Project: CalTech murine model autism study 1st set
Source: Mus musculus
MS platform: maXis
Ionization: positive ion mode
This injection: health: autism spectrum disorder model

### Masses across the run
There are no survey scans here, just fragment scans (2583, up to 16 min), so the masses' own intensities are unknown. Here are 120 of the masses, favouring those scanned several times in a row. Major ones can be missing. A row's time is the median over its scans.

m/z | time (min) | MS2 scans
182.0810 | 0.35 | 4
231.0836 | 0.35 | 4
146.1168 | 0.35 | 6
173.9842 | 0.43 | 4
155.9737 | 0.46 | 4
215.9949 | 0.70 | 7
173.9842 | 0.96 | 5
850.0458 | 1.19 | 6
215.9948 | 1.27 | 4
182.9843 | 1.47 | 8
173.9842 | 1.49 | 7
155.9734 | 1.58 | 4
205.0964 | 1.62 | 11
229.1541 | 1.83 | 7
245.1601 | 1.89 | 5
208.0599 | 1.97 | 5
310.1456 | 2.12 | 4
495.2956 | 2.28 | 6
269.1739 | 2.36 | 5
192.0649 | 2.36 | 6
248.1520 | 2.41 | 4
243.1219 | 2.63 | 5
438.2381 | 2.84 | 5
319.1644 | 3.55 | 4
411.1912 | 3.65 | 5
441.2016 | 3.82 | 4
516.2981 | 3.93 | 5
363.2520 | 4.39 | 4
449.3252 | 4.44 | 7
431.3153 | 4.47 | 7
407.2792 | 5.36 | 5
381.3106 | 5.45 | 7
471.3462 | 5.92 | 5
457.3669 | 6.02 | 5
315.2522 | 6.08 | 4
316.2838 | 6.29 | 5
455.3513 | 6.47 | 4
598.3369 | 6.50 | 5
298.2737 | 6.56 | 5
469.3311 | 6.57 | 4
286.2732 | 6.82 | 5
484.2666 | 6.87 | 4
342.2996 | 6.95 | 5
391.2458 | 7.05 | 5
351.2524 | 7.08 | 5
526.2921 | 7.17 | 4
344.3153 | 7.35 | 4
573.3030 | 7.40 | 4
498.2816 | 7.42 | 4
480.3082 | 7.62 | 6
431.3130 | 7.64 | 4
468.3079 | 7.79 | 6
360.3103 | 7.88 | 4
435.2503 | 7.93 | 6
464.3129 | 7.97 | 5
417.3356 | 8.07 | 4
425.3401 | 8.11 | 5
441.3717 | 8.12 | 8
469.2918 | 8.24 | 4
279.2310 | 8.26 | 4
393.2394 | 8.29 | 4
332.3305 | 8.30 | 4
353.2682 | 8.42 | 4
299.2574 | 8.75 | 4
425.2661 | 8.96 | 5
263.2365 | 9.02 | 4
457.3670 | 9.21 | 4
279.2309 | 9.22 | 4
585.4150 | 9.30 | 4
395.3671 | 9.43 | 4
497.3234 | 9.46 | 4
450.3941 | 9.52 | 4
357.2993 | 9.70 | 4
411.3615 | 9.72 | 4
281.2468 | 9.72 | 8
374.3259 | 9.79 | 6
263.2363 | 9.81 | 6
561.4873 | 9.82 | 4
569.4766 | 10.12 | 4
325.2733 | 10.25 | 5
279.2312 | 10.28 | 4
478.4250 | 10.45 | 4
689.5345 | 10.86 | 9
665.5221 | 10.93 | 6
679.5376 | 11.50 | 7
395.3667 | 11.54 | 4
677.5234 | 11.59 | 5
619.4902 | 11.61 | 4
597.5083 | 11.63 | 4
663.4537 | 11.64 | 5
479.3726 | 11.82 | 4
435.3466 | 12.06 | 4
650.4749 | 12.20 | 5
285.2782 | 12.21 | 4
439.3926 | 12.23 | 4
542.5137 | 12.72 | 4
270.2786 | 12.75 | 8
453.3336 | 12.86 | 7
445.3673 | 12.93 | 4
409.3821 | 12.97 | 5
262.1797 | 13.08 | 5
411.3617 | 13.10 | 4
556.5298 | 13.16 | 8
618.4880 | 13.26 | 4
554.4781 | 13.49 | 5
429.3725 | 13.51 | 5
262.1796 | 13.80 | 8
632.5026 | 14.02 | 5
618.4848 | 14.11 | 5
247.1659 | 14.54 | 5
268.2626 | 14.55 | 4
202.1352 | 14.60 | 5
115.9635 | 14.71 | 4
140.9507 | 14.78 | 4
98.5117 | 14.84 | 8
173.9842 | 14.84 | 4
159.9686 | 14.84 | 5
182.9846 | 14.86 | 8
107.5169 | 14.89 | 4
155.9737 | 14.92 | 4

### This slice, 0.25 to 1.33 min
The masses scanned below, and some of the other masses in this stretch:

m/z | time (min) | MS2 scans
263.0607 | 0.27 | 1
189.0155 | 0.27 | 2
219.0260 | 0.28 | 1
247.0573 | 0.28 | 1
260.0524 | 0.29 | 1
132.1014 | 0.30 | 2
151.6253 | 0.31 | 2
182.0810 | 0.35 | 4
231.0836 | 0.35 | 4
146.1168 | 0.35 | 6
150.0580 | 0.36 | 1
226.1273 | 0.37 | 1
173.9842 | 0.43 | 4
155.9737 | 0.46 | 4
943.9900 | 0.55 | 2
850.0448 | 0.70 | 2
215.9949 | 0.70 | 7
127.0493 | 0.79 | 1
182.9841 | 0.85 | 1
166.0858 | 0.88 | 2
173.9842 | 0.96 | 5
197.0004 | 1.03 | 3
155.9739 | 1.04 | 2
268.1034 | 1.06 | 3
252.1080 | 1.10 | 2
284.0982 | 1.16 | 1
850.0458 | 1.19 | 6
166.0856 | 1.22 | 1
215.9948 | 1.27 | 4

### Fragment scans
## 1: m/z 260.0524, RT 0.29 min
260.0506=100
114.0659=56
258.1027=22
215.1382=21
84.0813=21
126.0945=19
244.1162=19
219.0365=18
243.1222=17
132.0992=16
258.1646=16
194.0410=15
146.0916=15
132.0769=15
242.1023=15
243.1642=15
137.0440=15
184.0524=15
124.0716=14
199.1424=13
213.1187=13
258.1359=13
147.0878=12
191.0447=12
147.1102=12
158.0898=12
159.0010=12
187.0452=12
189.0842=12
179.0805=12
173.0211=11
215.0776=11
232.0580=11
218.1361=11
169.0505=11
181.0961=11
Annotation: Losses from the precursor: CO to 232.0580. Fragments with one fitting formula: 169.0505 C9H5N4+, 114.0659 C4H8N3O+. No confident formula. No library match.

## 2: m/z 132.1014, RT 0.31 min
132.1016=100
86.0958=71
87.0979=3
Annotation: C6H14NO2+; most likely C6H13NO2 as [M+H]+. No structure assigned. Likely class: Carboxylic acids and derivatives.
Structure candidates for C6H13NO2 [M+H]+, most likely first:
- 2-(propylamino)propanoic acid, CCCNC(C)C(=O)O: 0.06
- Leucine, CC(C)CC(N)C(=O)O: 0.06
- something else: 0.88
Peak assignments:
- m/z 132.1016 C6H14NO2+ precursor
- m/z 86.0958 C5H12N+ loss of CH2O2

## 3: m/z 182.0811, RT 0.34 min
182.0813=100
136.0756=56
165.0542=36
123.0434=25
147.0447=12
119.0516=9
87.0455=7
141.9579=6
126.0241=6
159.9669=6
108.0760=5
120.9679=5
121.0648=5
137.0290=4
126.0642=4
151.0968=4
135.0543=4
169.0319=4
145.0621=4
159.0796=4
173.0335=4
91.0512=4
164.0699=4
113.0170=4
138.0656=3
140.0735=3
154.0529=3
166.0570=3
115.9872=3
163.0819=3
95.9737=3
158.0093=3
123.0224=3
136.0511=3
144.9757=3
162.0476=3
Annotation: C9H12NO3+; most likely C9H11NO3 as [M+H]+. No structure assigned.
Structure candidates for C9H11NO3 [M+H]+, most likely first:
- Tyrosine, NC(Cc1ccc(O)cc1)C(=O)O: 0.40
- o-Tyrosine, NC(Cc1ccccc1O)C(=O)O: 0.05
- CC1Cc2ccoc2C1(N)C(=O)O: 0.04
- something else: 0.51
Peak assignments:
- m/z 182.0813 C9H12NO3+ precursor
- m/z 165.0542 C9H9O3+ loss of NH3
- m/z 164.0699 C9H10NO2+ loss of H2O
- m/z 136.0756 C8H10NO+ loss of CH2O2
- m/z 123.0434 C7H7O2+ loss of C2H5NO
- m/z 121.0648 C8H9O+ loss of CH3NO2

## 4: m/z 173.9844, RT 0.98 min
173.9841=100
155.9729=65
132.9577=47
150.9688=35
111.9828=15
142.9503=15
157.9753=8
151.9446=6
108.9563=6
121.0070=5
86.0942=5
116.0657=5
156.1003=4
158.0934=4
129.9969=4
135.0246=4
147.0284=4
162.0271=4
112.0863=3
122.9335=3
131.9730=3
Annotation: Likely inorganic or metal-containing ion.

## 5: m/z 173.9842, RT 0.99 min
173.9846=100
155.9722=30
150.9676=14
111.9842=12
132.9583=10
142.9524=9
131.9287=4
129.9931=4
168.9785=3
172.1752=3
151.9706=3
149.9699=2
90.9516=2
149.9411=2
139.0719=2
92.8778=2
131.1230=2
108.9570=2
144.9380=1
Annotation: Likely inorganic or metal-containing ion.

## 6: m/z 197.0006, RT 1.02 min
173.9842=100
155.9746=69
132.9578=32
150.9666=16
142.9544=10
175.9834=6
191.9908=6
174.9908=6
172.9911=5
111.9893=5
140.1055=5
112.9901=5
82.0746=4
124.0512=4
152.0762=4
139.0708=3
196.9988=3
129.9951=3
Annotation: Likely inorganic or metal-containing ion.

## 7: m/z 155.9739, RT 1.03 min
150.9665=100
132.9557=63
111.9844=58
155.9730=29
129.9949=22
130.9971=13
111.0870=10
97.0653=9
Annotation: Likely inorganic or metal-containing ion.

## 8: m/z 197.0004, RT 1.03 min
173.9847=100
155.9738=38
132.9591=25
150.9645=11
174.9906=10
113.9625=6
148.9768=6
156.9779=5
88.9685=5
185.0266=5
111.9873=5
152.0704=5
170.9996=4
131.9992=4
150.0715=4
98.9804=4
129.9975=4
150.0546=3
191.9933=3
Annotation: Likely inorganic or metal-containing ion.

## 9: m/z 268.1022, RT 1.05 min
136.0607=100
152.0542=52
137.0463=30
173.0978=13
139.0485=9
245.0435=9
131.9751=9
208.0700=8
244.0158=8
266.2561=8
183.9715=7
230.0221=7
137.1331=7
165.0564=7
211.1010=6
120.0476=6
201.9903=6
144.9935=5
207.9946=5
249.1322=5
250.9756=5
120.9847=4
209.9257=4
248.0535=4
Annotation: Ion formula probably C9H18NO8+.
Peak assignments:
- m/z 152.0542 C4H10NO5+
- m/z 137.0463 C7H7NO2+•
- m/z 136.0607 C4H10NO4+

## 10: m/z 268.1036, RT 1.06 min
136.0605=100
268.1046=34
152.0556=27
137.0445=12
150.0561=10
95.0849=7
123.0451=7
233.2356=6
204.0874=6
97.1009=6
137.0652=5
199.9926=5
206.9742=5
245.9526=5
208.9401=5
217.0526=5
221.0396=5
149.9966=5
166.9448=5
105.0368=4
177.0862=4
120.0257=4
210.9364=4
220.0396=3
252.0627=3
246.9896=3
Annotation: C10H14N5O4+; most likely C10H13N5O4 as [M+H]+. No structure assigned. Likely class: Purine nucleosides.
Structure candidates for C10H13N5O4 [M+H]+, most likely first:
- Adenosine, Nc1ncnc2c1ncn2C1OC(CO)C(O)C1O: 0.26
- 2-(hydroxymethyl)-5-(2-imino-1H-purin-9-yl)oxolane-3,4-diol, N=c1nc2c(c[nH]1)ncn2C1OC(CO)C(O)C1O: 0.09
- 2-(6-aminopurin-9-yl)-5-(hydroxymethyl)oxolane-2,3-diol, Nc1ncnc2c1ncn2C1(O)OC(CO)CC1O: 0.08
- something else: 0.57
Peak assignments:
- m/z 268.1046 C10H14N5O4+ precursor
- m/z 204.0874 C9H10N5O+ loss of CH2O2 + H2O
- m/z 152.0556 C5H6N5O+
- m/z 137.0445 C5H5N4O+
- m/z 97.1009 C7H13+
- m/z 95.0849 C7H11+

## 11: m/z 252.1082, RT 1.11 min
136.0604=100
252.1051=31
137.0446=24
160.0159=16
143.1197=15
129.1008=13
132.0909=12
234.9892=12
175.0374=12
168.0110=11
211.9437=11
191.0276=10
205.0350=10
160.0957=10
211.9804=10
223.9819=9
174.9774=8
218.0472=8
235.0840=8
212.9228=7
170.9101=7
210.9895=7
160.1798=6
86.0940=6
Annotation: Tentatively cordycepin, Nc1ncnc2c1ncn2C1OC(CO)CC1O or a related isomer (C10H13N5O3, [M+H]+).
Structure candidates for C10H13N5O3 [M+H]+, most likely first:
- cordycepin, Nc1ncnc2c1ncn2C1OC(CO)CC1O: 0.39
- something else: 0.61
Peak assignments:
- m/z 252.1051 C10H14N5O3+ precursor
- m/z 137.0446 C5H5N4O+
- m/z 136.0604 C5H6N5+

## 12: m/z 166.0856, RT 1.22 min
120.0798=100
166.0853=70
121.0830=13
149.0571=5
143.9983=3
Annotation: [M+H]+ of C9H11NO2, probably Phenylalanine, NC(Cc1ccccc1)C(=O)O. A better scan would help confirm this.
Structure candidates for C9H11NO2 [M+H]+, most likely first:
- Phenylalanine, NC(Cc1ccccc1)C(=O)O: 0.77
- something else: 0.23
Peak assignments:
- m/z 166.0853 C9H12NO2+ precursor
- m/z 120.0798 C8H10N+ phenylalanine immonium

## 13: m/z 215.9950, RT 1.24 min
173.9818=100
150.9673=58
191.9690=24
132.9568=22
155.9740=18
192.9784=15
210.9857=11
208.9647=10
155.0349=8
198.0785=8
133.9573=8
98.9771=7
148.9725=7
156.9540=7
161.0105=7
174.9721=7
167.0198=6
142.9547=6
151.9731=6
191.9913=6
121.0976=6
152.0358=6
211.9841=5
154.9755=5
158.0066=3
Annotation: Likely inorganic or metal-containing ion. A better scan would help confirm this.

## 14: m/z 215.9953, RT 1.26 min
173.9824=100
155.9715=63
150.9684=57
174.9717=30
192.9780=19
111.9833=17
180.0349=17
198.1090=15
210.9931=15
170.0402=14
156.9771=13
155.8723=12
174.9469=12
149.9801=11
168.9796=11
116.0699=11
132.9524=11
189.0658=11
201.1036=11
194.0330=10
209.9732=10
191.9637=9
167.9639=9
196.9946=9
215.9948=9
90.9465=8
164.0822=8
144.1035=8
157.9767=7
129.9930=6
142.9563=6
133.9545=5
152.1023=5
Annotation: Likely inorganic or metal-containing ion.

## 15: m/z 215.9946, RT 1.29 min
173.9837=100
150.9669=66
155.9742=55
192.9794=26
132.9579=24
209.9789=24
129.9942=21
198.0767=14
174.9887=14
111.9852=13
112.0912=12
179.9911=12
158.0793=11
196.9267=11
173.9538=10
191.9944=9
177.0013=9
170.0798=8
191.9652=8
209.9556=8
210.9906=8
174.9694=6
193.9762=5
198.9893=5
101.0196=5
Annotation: Likely inorganic or metal-containing ion.

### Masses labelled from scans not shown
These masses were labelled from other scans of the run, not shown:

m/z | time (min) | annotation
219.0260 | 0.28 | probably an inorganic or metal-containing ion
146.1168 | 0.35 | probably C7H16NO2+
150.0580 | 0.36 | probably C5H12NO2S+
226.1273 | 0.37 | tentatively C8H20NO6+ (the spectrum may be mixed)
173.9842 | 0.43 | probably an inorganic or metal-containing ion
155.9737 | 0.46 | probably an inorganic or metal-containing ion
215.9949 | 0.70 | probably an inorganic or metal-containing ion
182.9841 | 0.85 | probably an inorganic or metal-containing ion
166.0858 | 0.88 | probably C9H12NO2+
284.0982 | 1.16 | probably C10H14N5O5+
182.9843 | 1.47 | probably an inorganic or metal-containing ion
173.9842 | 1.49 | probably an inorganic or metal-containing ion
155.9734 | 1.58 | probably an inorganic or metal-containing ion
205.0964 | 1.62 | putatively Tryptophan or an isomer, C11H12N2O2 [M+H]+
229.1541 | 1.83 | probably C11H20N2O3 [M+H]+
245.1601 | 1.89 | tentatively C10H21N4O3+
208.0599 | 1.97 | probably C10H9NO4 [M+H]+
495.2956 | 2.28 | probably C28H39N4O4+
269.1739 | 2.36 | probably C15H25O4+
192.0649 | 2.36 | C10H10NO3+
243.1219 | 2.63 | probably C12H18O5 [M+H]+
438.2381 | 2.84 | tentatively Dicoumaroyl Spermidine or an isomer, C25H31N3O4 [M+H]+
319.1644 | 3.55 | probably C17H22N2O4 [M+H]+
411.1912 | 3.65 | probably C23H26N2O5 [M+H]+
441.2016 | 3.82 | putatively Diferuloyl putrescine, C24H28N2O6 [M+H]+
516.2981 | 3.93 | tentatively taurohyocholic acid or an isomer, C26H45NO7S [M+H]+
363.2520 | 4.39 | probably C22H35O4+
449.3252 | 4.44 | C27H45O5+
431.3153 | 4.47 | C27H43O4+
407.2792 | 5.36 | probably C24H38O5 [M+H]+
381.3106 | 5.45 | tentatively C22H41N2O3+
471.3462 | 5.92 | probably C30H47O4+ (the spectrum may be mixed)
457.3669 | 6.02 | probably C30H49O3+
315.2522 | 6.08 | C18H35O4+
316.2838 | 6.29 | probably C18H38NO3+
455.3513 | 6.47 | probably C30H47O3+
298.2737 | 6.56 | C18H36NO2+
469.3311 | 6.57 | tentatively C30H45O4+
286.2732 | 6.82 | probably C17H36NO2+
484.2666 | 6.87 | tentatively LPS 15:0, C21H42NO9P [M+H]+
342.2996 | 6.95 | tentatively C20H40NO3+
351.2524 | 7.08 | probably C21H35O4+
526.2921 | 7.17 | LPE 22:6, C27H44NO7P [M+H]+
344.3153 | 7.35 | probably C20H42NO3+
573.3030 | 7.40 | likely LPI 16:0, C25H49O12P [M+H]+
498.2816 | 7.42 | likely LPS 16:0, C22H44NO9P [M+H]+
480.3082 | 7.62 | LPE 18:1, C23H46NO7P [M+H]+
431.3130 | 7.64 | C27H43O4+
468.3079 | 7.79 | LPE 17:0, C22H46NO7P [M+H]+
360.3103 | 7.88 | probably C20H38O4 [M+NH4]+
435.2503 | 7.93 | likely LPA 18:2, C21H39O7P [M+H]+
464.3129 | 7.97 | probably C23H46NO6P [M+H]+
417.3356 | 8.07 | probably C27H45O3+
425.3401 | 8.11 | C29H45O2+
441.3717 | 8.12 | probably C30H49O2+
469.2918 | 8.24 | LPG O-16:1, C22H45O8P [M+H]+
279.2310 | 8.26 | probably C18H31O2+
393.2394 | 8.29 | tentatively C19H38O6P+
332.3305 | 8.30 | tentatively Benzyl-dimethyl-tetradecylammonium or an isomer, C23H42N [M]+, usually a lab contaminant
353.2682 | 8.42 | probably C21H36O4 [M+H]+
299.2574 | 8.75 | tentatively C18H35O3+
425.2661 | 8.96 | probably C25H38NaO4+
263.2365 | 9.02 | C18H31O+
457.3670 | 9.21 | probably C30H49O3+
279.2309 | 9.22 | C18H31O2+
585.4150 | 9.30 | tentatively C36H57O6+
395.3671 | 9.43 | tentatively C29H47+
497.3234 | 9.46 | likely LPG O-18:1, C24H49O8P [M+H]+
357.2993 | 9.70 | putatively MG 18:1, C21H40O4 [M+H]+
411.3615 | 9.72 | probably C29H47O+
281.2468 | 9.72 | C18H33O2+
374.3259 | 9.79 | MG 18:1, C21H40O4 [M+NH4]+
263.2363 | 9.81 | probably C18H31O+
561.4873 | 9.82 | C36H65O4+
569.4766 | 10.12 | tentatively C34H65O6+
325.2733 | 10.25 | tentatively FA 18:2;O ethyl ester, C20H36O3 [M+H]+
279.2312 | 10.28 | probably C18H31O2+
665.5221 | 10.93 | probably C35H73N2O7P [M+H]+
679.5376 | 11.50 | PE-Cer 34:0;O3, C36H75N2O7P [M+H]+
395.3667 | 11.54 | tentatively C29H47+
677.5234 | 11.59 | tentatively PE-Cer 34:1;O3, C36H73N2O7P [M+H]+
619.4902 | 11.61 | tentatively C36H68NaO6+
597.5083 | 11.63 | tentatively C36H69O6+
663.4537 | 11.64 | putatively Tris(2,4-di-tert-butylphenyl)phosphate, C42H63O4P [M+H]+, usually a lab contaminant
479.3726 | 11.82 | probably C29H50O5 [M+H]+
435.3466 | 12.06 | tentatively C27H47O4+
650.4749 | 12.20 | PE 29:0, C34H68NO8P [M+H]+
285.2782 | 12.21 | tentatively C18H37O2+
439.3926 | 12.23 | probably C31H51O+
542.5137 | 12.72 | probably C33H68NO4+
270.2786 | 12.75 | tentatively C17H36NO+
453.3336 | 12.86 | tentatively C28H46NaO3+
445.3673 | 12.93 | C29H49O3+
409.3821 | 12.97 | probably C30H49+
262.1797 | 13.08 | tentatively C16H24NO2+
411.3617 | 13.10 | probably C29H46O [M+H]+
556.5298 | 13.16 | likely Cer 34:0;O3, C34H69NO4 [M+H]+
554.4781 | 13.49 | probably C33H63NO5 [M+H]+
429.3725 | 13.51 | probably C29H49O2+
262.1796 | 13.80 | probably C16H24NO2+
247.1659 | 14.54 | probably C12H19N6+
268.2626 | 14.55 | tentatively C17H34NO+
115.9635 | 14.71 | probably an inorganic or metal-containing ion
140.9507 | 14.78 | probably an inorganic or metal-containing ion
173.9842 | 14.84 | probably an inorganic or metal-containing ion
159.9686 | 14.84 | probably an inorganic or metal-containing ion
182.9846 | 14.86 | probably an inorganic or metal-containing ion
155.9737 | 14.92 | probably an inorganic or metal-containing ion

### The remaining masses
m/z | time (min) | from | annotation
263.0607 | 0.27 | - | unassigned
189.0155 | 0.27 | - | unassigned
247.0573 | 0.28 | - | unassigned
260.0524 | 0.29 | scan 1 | unassigned
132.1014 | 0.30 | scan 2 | probably C6H13NO2 [M+H]+
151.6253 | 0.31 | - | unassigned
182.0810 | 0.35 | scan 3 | probably C9H11NO3 [M+H]+
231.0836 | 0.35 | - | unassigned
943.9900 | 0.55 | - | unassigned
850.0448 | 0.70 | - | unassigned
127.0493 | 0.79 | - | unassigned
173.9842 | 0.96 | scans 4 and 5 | probably an inorganic or metal-containing ion
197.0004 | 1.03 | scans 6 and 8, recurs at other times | probably an inorganic or metal-containing ion (perhaps background, or a peak's tail)
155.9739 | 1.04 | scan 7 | probably an inorganic or metal-containing ion
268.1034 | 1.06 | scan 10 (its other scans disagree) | probably C10H13N5O4 [M+H]+
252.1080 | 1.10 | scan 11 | tentatively cordycepin or an isomer, C10H13N5O3 [M+H]+
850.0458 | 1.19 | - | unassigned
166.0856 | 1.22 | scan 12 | likely Phenylalanine, C9H11NO2 [M+H]+
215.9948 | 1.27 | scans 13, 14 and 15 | probably an inorganic or metal-containing ion
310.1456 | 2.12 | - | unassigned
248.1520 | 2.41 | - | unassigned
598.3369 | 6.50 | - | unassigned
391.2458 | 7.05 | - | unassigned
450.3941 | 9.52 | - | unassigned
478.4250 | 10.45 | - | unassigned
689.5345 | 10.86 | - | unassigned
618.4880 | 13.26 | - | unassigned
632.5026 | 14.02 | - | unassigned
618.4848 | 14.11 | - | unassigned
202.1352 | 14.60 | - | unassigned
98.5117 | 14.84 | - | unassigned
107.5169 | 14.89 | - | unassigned